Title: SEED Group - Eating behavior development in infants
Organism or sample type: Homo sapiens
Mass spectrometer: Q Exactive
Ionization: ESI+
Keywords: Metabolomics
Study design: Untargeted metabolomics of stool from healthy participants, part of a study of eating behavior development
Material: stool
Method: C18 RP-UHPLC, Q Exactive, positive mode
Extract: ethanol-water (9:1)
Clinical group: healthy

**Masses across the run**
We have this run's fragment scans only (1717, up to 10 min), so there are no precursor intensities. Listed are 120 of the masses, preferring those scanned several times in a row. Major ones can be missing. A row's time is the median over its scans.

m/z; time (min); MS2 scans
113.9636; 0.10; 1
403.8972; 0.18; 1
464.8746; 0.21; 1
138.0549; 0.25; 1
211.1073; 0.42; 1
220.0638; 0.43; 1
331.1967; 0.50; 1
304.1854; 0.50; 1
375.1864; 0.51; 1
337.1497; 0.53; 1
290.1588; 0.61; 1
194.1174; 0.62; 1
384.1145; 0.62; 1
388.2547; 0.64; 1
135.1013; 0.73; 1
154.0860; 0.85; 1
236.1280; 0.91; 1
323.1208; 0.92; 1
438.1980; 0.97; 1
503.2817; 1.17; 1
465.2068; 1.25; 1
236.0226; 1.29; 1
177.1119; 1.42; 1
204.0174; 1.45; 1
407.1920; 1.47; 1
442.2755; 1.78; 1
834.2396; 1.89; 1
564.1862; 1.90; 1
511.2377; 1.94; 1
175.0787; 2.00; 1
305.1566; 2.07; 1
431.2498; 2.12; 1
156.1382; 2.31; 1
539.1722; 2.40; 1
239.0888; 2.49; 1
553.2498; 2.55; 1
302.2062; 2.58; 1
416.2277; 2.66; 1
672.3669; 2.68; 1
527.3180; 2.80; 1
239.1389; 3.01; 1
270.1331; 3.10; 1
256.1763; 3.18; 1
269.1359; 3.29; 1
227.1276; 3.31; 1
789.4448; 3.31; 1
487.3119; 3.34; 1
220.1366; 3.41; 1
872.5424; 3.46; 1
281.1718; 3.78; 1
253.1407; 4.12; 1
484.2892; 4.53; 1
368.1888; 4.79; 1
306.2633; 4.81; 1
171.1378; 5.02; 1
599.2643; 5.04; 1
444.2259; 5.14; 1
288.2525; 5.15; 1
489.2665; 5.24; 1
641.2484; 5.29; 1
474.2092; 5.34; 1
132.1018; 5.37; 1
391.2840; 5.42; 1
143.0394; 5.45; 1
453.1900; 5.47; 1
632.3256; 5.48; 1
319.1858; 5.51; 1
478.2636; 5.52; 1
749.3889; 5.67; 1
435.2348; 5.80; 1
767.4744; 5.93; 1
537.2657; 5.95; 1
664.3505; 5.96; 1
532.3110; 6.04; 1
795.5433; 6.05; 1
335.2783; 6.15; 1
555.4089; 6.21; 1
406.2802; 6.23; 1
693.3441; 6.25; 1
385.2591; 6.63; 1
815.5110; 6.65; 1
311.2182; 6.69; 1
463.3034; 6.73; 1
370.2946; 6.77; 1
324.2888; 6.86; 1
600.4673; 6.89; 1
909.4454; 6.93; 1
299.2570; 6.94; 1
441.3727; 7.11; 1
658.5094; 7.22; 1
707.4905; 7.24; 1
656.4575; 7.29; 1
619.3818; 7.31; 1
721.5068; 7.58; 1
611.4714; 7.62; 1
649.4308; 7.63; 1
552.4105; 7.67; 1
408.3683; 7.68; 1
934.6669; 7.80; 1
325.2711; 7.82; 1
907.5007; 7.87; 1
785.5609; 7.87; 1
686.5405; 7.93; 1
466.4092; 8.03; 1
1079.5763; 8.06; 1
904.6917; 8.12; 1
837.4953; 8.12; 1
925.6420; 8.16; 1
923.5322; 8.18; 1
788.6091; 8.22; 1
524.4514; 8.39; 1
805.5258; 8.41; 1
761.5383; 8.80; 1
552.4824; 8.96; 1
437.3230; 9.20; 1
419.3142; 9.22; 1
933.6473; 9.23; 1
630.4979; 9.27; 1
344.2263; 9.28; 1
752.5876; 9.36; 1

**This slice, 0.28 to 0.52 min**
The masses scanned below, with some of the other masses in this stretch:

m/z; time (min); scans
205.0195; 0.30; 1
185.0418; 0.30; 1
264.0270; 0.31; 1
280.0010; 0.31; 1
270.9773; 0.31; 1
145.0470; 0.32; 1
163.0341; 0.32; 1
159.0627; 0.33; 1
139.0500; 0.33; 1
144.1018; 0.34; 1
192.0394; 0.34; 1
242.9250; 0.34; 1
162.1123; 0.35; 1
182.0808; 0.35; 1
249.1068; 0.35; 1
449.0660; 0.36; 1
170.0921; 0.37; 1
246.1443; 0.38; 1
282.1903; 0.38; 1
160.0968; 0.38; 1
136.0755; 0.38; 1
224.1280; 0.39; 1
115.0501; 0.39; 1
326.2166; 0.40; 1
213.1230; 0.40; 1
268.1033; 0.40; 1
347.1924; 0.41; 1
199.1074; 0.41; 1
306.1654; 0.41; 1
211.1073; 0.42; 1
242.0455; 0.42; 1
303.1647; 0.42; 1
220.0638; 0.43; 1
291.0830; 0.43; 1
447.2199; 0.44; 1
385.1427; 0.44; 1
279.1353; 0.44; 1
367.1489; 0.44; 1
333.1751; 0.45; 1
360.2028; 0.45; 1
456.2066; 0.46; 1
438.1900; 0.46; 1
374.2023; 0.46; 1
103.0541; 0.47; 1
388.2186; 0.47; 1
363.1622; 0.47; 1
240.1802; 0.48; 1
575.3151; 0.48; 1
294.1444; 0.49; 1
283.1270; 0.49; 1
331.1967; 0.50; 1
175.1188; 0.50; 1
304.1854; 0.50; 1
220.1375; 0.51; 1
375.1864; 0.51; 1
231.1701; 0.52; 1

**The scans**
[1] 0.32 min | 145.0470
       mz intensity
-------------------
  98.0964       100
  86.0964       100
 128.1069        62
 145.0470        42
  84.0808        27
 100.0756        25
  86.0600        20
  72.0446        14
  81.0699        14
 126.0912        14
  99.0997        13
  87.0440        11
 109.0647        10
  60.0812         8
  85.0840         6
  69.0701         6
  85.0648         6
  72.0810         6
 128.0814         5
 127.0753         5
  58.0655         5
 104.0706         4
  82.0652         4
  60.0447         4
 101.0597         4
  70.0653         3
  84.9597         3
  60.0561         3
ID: Low-mass fragments fit 72.0446 C3H6NO+.

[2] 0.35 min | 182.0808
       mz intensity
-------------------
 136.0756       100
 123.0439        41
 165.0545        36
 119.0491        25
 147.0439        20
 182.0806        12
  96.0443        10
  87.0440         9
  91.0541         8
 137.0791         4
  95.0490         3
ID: [M+H]+ of Tyrosine (C9H11NO3); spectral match. Oc1ccc(CC(N)C(=O)O)cc1 A positional isomer or stereoisomer could give the same spectrum.
Peak assignments:
  91.0541 C7H7+ (C2H5NO3 lost)
  95.0490 C6H7O+ (C3H5NO2 lost)
  119.0491 C8H7O+ (CH5NO2 lost)
  123.0439 C7H7O2+ (C2H5NO lost)
  136.0756 C8H10NO+ (CH2O2 lost)
  147.0439 C9H7O2+ (H2O + NH3 lost)
  165.0545 C9H9O3+ (NH3 lost)
  182.0806 C9H12NO3+ precursor

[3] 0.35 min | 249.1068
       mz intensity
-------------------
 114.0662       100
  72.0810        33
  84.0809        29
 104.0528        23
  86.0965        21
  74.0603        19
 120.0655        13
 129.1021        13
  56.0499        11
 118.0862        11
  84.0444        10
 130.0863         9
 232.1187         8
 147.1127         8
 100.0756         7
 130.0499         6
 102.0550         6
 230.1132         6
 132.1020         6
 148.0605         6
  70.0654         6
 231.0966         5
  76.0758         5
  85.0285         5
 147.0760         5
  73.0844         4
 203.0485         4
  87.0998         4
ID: Mass differences fit C5H7NO3 to 120.0655. Low-mass fragments fit 147.1127 C6H15N2O2+, 132.1020 C6H14NO2+, 130.0863 C6H12NO2+, 130.0499 C5H8NO3+, 129.1021 C6H13N2O+, 120.0655 C4H10NO3+, 118.0862 C5H12NO2+, 114.0662 C4H8N3O+, 102.0550 C4H8NO2+, 100.0756 C5H10NO+, 86.0965 C5H12N+, 85.0285 C4H5O2+, 84.0809 C5H10N+, 84.0444 C4H6NO+, 76.0758 C3H10NO+, 74.0603 C3H8NO+, 72.0810 C4H10N+, 70.0654 C4H8N+, 56.0499 C3H6N+.

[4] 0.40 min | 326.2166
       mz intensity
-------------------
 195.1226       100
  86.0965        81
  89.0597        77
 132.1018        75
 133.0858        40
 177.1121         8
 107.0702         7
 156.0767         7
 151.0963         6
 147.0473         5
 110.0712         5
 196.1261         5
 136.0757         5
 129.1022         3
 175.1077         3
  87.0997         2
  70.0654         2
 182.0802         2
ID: Ion formula probably C14H32NO7+. This ion alone may not settle the call.
Peak assignments:
  86.0965 C5H12N+
  89.0597 C4H9O2+
  107.0702 C4H11O3+
  132.1018 C6H14NO2+
  136.0757 C8H10NO+
  151.0963 C6H15O4+
  177.1121 C8H17O4+
  195.1226 C8H19O5+

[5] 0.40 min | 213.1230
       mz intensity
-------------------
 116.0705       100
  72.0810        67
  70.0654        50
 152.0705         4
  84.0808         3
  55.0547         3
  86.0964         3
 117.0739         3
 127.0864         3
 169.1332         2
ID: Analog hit: Valylproline | CC(C)C(N)C(=O)N1CCCC1C(=O)O | [M+H]+ | delta -2.0157 | -H2. Likely C10H16N2O3, observed as [M+H]+. Suggests two fewer hydrogens (one more ring or double bond).
Peak assignments:
  55.0547 C4H7+
  70.0654 C4H8N+
  72.0810 C4H10N+
  84.0808 C5H10N+
  86.0964 C5H12N+
  116.0705 C5H10NO2+ (C5H7NO lost)
  127.0864 C6H11N2O+ (C4H6O2 lost)
  152.0705 C8H10NO2+ (C2H7NO lost)

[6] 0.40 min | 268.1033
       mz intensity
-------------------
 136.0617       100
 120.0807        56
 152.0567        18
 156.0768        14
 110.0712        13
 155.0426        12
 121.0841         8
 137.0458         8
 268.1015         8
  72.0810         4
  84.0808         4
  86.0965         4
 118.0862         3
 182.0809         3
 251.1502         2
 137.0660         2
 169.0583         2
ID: Likely Adenosine, Nc1ncnc2c1ncn2C1OC(CO)C(O)C1O (C10H13N5O4, [M+H]+). Likely class: Purine nucleosides.
Ranked candidates for C10H13N5O4 [M+H]+:
  0.80 Adenosine, Nc1ncnc2c1ncn2C1OC(CO)C(O)C1O
  0.20 other
Peak assignments:
  72.0810 C4H10N+
  110.0712 C5H8N3+
  120.0807 C8H10N+
  136.0617 C5H6N5+ protonated adenine
  137.0458 C5H5N4O+
  152.0567 C5H6N5O+
  156.0768 C6H10N3O2+
  268.1015 C10H14N5O4+ precursor

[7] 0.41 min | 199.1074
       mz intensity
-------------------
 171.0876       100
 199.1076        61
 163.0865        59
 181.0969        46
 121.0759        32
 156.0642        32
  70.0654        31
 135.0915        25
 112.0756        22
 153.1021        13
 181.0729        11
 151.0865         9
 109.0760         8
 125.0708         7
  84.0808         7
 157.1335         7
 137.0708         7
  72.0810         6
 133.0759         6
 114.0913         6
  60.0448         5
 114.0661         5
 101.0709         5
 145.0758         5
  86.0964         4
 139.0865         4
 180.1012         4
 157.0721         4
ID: Comes out with scan 2, and together they fit one molecule, C9H11NO3, as [M+H]+ there and [M+NH4]+ here. The ion is then C9H15N2O3+.
Ranked candidates for C9H14N2O3 [M+H]+:
  0.26 2-Methyl-3-(2',3',4'-trihydroxybutyl)pyrazine, Cc1nccnc1CC(O)C(O)CO
  0.13 4-(6-methylpyrazin-2-yl)butane-1,2,3-triol, Cc1cncc(CC(O)C(O)CO)n1
  0.61 other
Peak assignments:
  60.0448 C2H6NO+
  70.0654 C4H8N+
  72.0810 C4H10N+
  84.0808 C5H10N+
  86.0964 C5H12N+
  101.0709 C4H9N2O+ (C5H6O2 lost)
  109.0760 C6H9N2+ (C3H6O3 lost)
  112.0756 C6H10NO+ (C3H5NO2 lost)
  114.0913 C6H12NO+ (C3H3NO2 lost)
  121.0759 C7H9N2+ (C2H6O3 lost)
  125.0708 C6H9N2O+ (C3H6O2 lost)
  135.0915 C8H11N2+ (CH2O2 + H2O lost)
  137.0708 C7H9N2O+ (C2H6O2 lost)
  139.0865 C7H11N2O+ (C2H4O2 lost)
  145.0758 C9H9N2+ (3 H2O lost)
  151.0865 C8H11N2O+ (CH4O2 lost)
  153.1021 C8H13N2O+ (CH2O2 lost)
  163.0865 C9H11N2O+ (2 H2O lost)
  181.0729 C9H11NO3+•
  181.0969 C9H13N2O2+ (H2O lost)
  199.1076 C9H15N2O3+ precursor

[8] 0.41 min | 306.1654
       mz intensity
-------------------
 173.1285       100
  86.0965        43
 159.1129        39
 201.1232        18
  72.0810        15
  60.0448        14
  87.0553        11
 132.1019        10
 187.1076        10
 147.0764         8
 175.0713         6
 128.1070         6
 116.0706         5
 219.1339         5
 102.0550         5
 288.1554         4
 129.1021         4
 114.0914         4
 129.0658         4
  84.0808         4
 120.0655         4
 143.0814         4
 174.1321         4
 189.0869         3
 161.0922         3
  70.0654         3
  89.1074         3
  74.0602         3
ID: C12H24N3O6+; most likely C12H23N3O6 as [M+H]+. No structure assigned. Likely class: Polypeptides.
Ranked candidates for C12H23N3O6 [M+H]+:
  0.16 Ser-Leu-Ser, CC(C)CC(NC(=O)C(N)CO)C(=O)NC(CO)C(=O)O
  0.04 Ser-Ile-Ser, CCC(C)C(NC(=O)C(N)CO)C(=O)NC(CO)C(=O)O
  0.80 other
Peak assignments:
  60.0448 C2H6NO+
  72.0810 C4H10N+
  86.0965 C5H12N+
  87.0553 C3H7N2O+
  102.0550 C4H8NO2+
  114.0914 C6H12NO+
  116.0706 C5H10NO2+
  128.1070 C7H14NO+
  129.0658 C5H9N2O2+
  129.1021 C6H13N2O+
  132.1019 C6H14NO2+
  147.0764 C5H11N2O3+
  159.1129 C7H15N2O2+
  173.1285 C8H17N2O2+
  175.0713 C6H11N2O4+
  187.1076 C8H15N2O3+
  201.1232 C9H17N2O3+
  219.1339 C9H19N2O4+ (C3H5NO2 lost)
  288.1554 C12H22N3O5+ (H2O lost)

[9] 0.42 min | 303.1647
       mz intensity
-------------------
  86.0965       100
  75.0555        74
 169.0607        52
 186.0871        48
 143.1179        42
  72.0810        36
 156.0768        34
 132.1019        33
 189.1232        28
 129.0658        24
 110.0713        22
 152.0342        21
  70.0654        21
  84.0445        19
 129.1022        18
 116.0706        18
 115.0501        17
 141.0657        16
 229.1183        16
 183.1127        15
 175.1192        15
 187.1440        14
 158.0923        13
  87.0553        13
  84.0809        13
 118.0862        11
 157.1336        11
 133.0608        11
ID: Ion formula probably C12H23N4O5+. A better scan would help confirm this.
Peak assignments:
  70.0654 C4H8N+
  72.0810 C4H10N+
  75.0555 C2H7N2O+
  84.0445 C4H6NO+
  84.0809 C5H10N+
  86.0965 C5H12N+
  87.0553 C3H7N2O+
  110.0713 C5H8N3+
  115.0501 C4H7N2O2+
  116.0706 C5H10NO2+
  118.0862 C5H12NO2+
  129.0658 C5H9N2O2+
  129.1022 C6H13N2O+
  132.1019 C6H14NO2+
  133.0608 C4H9N2O3+
  141.0657 C6H9N2O2+
  143.1179 C7H15N2O+
  152.0342 C7H6NO3+
  156.0768 C6H10N3O2+
  157.1336 C8H17N2O+
  158.0923 C6H12N3O2+
  169.0607 C7H9N2O3+
  175.1192 C6H15N4O2+
  183.1127 C9H15N2O2+
  186.0871 C7H12N3O3+
  187.1440 C9H19N2O2+
  189.1232 C8H17N2O3+
  229.1183 C10H17N2O4+ (C2H6N2O lost)

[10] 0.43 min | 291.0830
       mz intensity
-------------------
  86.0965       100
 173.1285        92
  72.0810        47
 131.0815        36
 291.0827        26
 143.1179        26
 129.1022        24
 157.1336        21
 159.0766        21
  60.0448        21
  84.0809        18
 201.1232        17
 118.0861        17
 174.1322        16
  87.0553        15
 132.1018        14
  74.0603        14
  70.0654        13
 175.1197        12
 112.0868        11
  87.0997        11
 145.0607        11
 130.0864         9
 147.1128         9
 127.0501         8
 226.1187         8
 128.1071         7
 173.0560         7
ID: Low-mass fragments fit 159.0766 C6H11N2O3+, 145.0607 C5H9N2O3+, 132.1018 C6H14NO2+, 131.0815 C5H11N2O2+, 130.0864 C6H12NO2+, 129.1022 C6H13N2O+, 127.0501 C5H7N2O2+, 118.0861 C5H12NO2+, 112.0868 C5H10N3+, 87.0553 C3H7N2O+, 86.0965 C5H12N+, 84.0809 C5H10N+, 74.0603 C3H8NO+, 72.0810 C4H10N+, 70.0654 C4H8N+, 60.0448 C2H6NO+. Ranked ion formulas (unconfirmed): C11H19N2O3S2+, score 0.19.

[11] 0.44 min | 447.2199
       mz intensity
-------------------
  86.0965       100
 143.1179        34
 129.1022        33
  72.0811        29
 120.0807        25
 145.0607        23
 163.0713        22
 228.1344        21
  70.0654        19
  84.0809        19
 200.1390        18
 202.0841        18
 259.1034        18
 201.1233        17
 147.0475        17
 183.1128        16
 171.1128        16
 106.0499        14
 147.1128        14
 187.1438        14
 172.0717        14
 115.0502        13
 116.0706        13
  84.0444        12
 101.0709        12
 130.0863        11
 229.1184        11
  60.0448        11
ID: Tentatively Pro-Pro, O=C(O)C1CCCN1C(=O)C1CCCN1 or a related isomer (C10H16N2O3, [2M+Na]+). Likely class: Carboxylic acids and derivatives. This ion alone may not settle the call.
Peak assignments:
  60.0448 C2H6NO+
  70.0654 C4H8N+
  72.0811 C4H10N+
  84.0444 C4H6NO+
  84.0809 C5H10N+
  86.0965 C5H12N+
  101.0709 C4H9N2O+
  106.0499 C3H8NO3+
  115.0502 C4H7N2O2+
  116.0706 C5H10NO2+
  120.0807 C8H10N+
  129.1022 C6H13N2O+
  130.0863 C6H12NO2+
  143.1179 C7H15N2O+
  145.0607 C5H9N2O3+
  147.1128 C6H15N2O2+
  163.0713 C5H11N2O4+
  171.1128 C8H15N2O2+
  172.0717 C6H10N3O3+
  183.1128 C9H15N2O2+
  187.1438 C9H19N2O2+
  200.1390 C9H18N3O2+
  201.1233 C9H17N2O3+
  202.0841 C10H13NNaO2+
  228.1344 C10H18N3O3+
  229.1184 C10H17N2O4+
  259.1034 C9H15N4O5+

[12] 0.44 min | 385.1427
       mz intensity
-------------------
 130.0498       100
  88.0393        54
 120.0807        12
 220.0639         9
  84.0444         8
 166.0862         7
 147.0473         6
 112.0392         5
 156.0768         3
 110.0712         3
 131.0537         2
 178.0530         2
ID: Ion formula probably C17H25N2O6S+.
Ranked candidates for C17H24N2O6S [M+H]+:
  0.10 CC(=O)NC(CSCC(O)CO)C(=O)NC(Cc1ccccc1)C(=O)O (in silico)
  0.90 other
Peak assignments:
  84.0444 C4H6NO+
  88.0393 C3H6NO2+
  112.0392 C5H6NO2+
  120.0807 C8H10N+
  130.0498 C5H8NO3+
  147.0473 C6H11O2S+
  166.0862 C9H12NO2+
  220.0639 C8H14NO4S+

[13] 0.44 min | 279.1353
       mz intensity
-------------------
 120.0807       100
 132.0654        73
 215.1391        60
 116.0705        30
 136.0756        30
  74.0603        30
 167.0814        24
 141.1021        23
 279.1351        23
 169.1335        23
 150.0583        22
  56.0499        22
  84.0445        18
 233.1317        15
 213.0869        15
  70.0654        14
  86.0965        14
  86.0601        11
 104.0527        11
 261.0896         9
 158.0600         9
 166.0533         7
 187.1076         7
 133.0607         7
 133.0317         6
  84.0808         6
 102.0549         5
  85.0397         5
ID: C14H19N2O4+; most likely C14H18N2O4 as [M+H]+. No structure assigned.
Ranked candidates for C14H18N2O4 [M+H]+:
  0.39 NC(Cc1ccccc1)C(=O)N1CC(O)CC1C(=O)O
  0.61 other
Peak assignments:
  56.0499 C3H6N+
  70.0654 C4H8N+
  74.0603 C3H8NO+
  84.0445 C4H6NO+
  84.0808 C5H10N+
  85.0397 C3H5N2O+
  86.0601 C4H8NO+
  86.0965 C5H12N+
  102.0549 C4H8NO2+
  116.0705 C5H10NO2+
  120.0807 C8H10N+
  132.0654 C5H10NO3+
  133.0607 C4H9N2O3+
  136.0756 C8H10NO+
  141.1021 C7H13N2O+
  158.0600 C10H8NO+
  167.0814 C8H11N2O2+
  187.1076 C8H15N2O3+ (C6H4O lost)
  213.0869 C9H13N2O4+ (C5H6 lost)
  279.1351 C14H19N2O4+ precursor

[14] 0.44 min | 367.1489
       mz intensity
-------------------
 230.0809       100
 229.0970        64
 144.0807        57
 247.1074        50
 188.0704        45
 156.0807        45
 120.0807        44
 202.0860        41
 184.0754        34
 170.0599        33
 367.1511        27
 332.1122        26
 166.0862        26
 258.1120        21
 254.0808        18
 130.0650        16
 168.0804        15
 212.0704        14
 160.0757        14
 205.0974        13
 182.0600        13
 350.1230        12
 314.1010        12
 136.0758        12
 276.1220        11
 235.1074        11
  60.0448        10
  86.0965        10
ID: Mass differences fit NH3 to 350.1230, H2O + NH3 to 332.1122, C5H8O4 to 235.1074, C6H10O5 to 205.0974. Ranked ion formulas (unconfirmed): C17H23N2O7+, score 0.90. Top candidate: [M+H]+ of C17H22N2O7. Under C17H23N2O7+: assigned product ions: 350.1230 C17H20NO7+, 332.1122 C17H18NO6+, 314.1010 C17H16NO5+, 276.1220 C15H18NO4+, 258.1120 C15H16NO3+, 254.0808 C15H12NO3+, 247.1074 C13H15N2O3+, 235.1074 C12H15N2O3+, 230.0809 C13H12NO3+, 229.0970 C13H13N2O2+, 205.0974 C11H13N2O2+, 202.0860 C12H12NO2+, 188.0704 C11H10NO2+, 184.0754 C12H10NO+, 182.0600 C12H8NO+, 170.0599 C11H8NO+, 168.0804 C12H10N+, 166.0862 C9H12NO2+, 160.0757 C10H10NO+, 156.0807 C11H10N+, 144.0807 C10H10N+, 136.0758 C8H10NO+, 130.0650 C9H8N+, 120.0807 C8H10N+, 86.0965 C5H12N+, 60.0448 C2H6NO+.

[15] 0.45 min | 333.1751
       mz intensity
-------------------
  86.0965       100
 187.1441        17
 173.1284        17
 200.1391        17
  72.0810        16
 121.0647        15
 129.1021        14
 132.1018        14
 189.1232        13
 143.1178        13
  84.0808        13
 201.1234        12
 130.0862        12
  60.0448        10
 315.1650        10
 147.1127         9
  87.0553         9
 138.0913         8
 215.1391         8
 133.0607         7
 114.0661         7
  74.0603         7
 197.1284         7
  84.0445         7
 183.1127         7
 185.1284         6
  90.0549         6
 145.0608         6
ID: Ion formula probably C13H25N4O6+. A better scan would help confirm this.
Peak assignments:
  60.0448 C2H6NO+
  72.0810 C4H10N+
  74.0603 C3H8NO+
  84.0445 C4H6NO+
  84.0808 C5H10N+
  86.0965 C5H12N+
  87.0553 C3H7N2O+
  90.0549 C3H8NO2+
  114.0661 C4H8N3O+
  121.0647 C8H9O+
  129.1021 C6H13N2O+
  130.0862 C6H12NO2+
  132.1018 C6H14NO2+
  133.0607 C4H9N2O3+
  138.0913 C8H12NO+
  143.1178 C7H15N2O+
  145.0608 C5H9N2O3+
  147.1127 C6H15N2O2+
  173.1284 C8H17N2O2+
  183.1127 C9H15N2O2+
  185.1284 C9H17N2O2+
  187.1441 C9H19N2O2+
  189.1232 C8H17N2O3+
  197.1284 C10H17N2O2+
  200.1391 C9H18N3O2+
  201.1234 C9H17N2O3+
  215.1391 C10H19N2O3+
  315.1650 C13H23N4O5+ (H2O lost)

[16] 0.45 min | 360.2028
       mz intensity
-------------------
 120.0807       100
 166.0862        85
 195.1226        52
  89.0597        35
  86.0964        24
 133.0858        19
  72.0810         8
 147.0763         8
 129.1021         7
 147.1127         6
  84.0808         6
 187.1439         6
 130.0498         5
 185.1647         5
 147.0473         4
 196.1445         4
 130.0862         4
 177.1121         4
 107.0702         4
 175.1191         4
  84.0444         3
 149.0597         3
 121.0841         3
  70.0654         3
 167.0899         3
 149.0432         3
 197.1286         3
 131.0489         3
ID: Low-mass fragments fit 147.1127 C6H15N2O2+, 147.0763 C5H11N2O3+, 130.0498 C5H8NO3+, 129.1021 C6H13N2O+, 120.0807 C8H10N+, 89.0597 C4H9O2+, 86.0964 C5H12N+, 84.0808 C5H10N+, 72.0810 C4H10N+.

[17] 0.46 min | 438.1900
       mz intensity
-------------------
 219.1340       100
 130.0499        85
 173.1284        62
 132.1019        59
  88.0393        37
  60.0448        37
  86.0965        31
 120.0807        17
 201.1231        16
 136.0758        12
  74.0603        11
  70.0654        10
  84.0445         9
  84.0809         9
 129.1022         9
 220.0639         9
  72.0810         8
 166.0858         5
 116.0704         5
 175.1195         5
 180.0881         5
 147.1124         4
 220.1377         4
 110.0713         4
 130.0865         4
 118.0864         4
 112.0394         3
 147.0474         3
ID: Low-mass fragments fit 173.1284 C8H17N2O2+, 136.0758 C8H10NO+, 132.1019 C6H14NO2+, 130.0499 C5H8NO3+, 129.1022 C6H13N2O+, 120.0807 C8H10N+, 88.0393 C3H6NO2+, 86.0965 C5H12N+, 84.0809 C5H10N+, 84.0445 C4H6NO+, 74.0603 C3H8NO+, 72.0810 C4H10N+, 70.0654 C4H8N+, 60.0448 C2H6NO+. Ranked ion formulas (unconfirmed): C17H32N3O8S+, score 0.12.

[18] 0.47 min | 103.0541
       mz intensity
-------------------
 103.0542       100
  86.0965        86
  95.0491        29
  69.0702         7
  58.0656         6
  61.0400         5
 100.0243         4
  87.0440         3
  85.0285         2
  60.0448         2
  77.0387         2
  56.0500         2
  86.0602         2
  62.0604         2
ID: No confident match or formula.

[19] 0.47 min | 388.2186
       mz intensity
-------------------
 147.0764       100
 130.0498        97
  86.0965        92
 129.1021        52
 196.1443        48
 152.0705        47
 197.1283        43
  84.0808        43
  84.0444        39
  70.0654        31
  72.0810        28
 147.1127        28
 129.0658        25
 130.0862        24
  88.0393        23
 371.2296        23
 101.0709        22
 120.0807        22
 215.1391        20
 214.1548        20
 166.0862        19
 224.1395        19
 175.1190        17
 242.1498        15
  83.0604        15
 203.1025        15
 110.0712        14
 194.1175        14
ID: Tentatively Gln-Leu-Gln, CC(C)CC(NC(=O)C(N)CCC(N)=O)C(=O)NC(CCC(N)=O)C(=O)O or a related isomer (C16H29N5O6, [M+H]+). Likely class: Polypeptides.
Ranked candidates for C16H29N5O6 [M+H]+:
  0.14 Gln-Leu-Gln, CC(C)CC(NC(=O)C(N)CCC(N)=O)C(=O)NC(CCC(N)=O)C(=O)O
  0.86 other
Peak assignments:
  70.0654 C4H8N+
  72.0810 C4H10N+
  83.0604 C4H7N2+
  84.0444 C4H6NO+
  84.0808 C5H10N+
  86.0965 C5H12N+
  88.0393 C3H6NO2+
  101.0709 C4H9N2O+
  110.0712 C5H8N3+
  120.0807 C8H10N+
  129.0658 C5H9N2O2+
  129.1021 C6H13N2O+
  130.0498 C5H8NO3+
  130.0862 C6H12NO2+
  147.0764 C5H11N2O3+
  147.1127 C6H15N2O2+
  152.0705 C8H10NO2+
  166.0862 C9H12NO2+
  175.1190 C6H15N4O2+
  194.1175 C11H16NO2+
  196.1443 C10H18N3O+
  197.1283 C10H17N2O2+
  203.1025 C8H15N2O4+
  214.1548 C10H20N3O2+
  215.1391 C10H19N2O3+
  224.1395 C11H18N3O2+
  242.1498 C11H20N3O3+

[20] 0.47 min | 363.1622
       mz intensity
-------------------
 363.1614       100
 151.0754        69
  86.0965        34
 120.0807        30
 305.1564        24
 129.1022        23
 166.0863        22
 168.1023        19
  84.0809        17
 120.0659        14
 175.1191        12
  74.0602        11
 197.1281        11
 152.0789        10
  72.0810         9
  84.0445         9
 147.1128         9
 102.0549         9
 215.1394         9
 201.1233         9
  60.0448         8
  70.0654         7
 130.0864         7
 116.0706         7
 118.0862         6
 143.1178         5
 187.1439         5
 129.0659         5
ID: Low-mass fragments fit 147.1128 C6H15N2O2+, 143.1178 C7H15N2O+, 130.0864 C6H12NO2+, 129.1022 C6H13N2O+, 129.0659 C5H9N2O2+, 120.0807 C8H10N+, 120.0659 C4H10NO3+, 118.0862 C5H12NO2+, 116.0706 C5H10NO2+, 102.0549 C4H8NO2+, 86.0965 C5H12N+, 84.0809 C5H10N+, 84.0445 C4H6NO+, 74.0602 C3H8NO+, 72.0810 C4H10N+, 70.0654 C4H8N+, 60.0448 C2H6NO+.

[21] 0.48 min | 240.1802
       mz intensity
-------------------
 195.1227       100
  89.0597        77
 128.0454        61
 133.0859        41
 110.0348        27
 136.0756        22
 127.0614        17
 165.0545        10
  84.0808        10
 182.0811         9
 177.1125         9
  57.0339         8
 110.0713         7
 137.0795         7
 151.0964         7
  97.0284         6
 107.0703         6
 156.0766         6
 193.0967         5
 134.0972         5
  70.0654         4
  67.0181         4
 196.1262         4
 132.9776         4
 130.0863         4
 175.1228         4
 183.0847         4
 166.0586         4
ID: The ion is C10H26NO5+. A better scan would help confirm this.

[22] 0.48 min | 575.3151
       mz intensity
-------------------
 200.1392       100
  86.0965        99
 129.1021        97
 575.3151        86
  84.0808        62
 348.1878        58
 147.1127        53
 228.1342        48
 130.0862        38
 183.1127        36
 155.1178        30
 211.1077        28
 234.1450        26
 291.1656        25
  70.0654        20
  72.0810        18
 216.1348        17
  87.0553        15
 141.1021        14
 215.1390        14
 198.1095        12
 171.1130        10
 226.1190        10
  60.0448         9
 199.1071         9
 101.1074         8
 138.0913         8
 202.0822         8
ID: Low-mass fragments fit 171.1130 C8H15N2O2+, 155.1178 C8H15N2O+, 147.1127 C6H15N2O2+, 141.1021 C7H13N2O+, 138.0913 C8H12NO+, 130.0862 C6H12NO2+, 129.1021 C6H13N2O+, 101.1074 C5H13N2+, 87.0553 C3H7N2O+, 86.0965 C5H12N+, 84.0808 C5H10N+, 72.0810 C4H10N+, 70.0654 C4H8N+, 60.0448 C2H6NO+.

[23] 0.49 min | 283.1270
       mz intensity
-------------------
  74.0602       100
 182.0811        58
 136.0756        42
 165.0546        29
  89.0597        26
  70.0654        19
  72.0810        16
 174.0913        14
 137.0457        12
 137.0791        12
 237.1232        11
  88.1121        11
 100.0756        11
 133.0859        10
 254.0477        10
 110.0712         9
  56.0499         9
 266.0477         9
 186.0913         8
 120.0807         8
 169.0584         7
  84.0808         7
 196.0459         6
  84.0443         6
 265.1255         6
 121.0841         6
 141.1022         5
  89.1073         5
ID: Likely Thr-Tyr, CC(O)C(N)C(=O)NC(Cc1ccc(O)cc1)C(=O)O or a close isomer (C13H18N2O5, [M+H]+). Likely class: Carboxylic acids and derivatives.
Peak assignments:
  56.0499 C3H6N+
  70.0654 C4H8N+
  72.0810 C4H10N+
  74.0602 C3H8NO+
  84.0443 C4H6NO+
  84.0808 C5H10N+
  88.1121 C5H14N+
  89.0597 C4H9O2+
  89.1073 C4H13N2+
  100.0756 C5H10NO+
  120.0807 C8H10N+
  136.0756 C8H10NO+
  141.1022 C7H13N2O+
  165.0546 C9H9O3+
  174.0913 C11H12NO+
  182.0811 C9H12NO3+
  186.0913 C12H12NO+
  237.1232 C12H17N2O3+ (CH2O2 lost)

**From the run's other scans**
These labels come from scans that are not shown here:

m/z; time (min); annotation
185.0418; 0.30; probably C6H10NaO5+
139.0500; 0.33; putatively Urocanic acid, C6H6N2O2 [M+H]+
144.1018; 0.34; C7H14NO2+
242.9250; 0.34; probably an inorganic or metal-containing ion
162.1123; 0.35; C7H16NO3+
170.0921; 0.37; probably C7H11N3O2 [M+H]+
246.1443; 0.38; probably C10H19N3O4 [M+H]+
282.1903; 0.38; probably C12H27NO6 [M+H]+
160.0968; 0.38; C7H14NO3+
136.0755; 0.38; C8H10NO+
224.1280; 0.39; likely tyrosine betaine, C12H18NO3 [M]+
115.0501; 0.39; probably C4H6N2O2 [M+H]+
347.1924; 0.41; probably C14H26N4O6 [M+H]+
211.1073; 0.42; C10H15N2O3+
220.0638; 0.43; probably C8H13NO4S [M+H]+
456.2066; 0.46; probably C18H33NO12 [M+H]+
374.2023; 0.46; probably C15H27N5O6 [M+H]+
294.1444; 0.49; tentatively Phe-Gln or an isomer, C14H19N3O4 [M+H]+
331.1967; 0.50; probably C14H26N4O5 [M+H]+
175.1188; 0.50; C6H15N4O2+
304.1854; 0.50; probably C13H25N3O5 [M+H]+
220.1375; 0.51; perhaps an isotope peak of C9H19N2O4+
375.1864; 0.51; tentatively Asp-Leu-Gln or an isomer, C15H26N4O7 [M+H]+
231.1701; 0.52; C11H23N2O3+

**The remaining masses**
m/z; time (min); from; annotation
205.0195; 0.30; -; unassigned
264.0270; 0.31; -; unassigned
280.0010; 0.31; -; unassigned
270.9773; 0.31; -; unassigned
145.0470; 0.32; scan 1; unassigned
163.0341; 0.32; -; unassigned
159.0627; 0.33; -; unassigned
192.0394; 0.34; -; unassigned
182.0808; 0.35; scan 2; putatively Tyrosine, C9H11NO3 [M+H]+
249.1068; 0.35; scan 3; unassigned
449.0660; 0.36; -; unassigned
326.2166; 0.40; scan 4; tentatively C14H32NO7+
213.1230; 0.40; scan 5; probably C10H16N2O3 [M+H]+
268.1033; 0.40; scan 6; likely Adenosine, C10H13N5O4 [M+H]+
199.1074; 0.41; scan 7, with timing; probably [M+NH4]+ of the molecule that gives 182.0808 (putatively Tyrosine)
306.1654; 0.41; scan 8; probably C12H23N3O6 [M+H]+
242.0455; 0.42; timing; probably [M+Na]+ of the molecule that gives 220.0638 (C8H13NO4S)
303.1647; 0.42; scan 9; tentatively C12H23N4O5+
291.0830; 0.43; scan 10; unassigned
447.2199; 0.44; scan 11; tentatively Pro-Pro or an isomer, C10H16N2O3 [2M+Na]+
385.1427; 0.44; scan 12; tentatively C17H25N2O6S+
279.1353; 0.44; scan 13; probably C14H18N2O4 [M+H]+
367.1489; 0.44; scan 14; unassigned
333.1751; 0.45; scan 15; tentatively C13H25N4O6+
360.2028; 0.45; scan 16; unassigned
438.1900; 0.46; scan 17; unassigned
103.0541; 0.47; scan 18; unassigned
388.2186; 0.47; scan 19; tentatively Gln-Leu-Gln or an isomer, C16H29N5O6 [M+H]+
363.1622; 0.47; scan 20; unassigned
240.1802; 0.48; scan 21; probably C10H26NO5+
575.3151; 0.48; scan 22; unassigned
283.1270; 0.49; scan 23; likely Thr-Tyr or an isomer, C13H18N2O5 [M+H]+

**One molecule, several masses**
- At 0.35 min, 2 masses probably come from one molecule, putatively Tyrosine (C9H11NO3): 182.0808 [M+H]+ and 199.1074 [M+NH4]+.
- At 0.43 min, 2 masses probably come from one molecule, C8H13NO4S: 220.0638 [M+H]+ and 242.0455 [M+Na]+.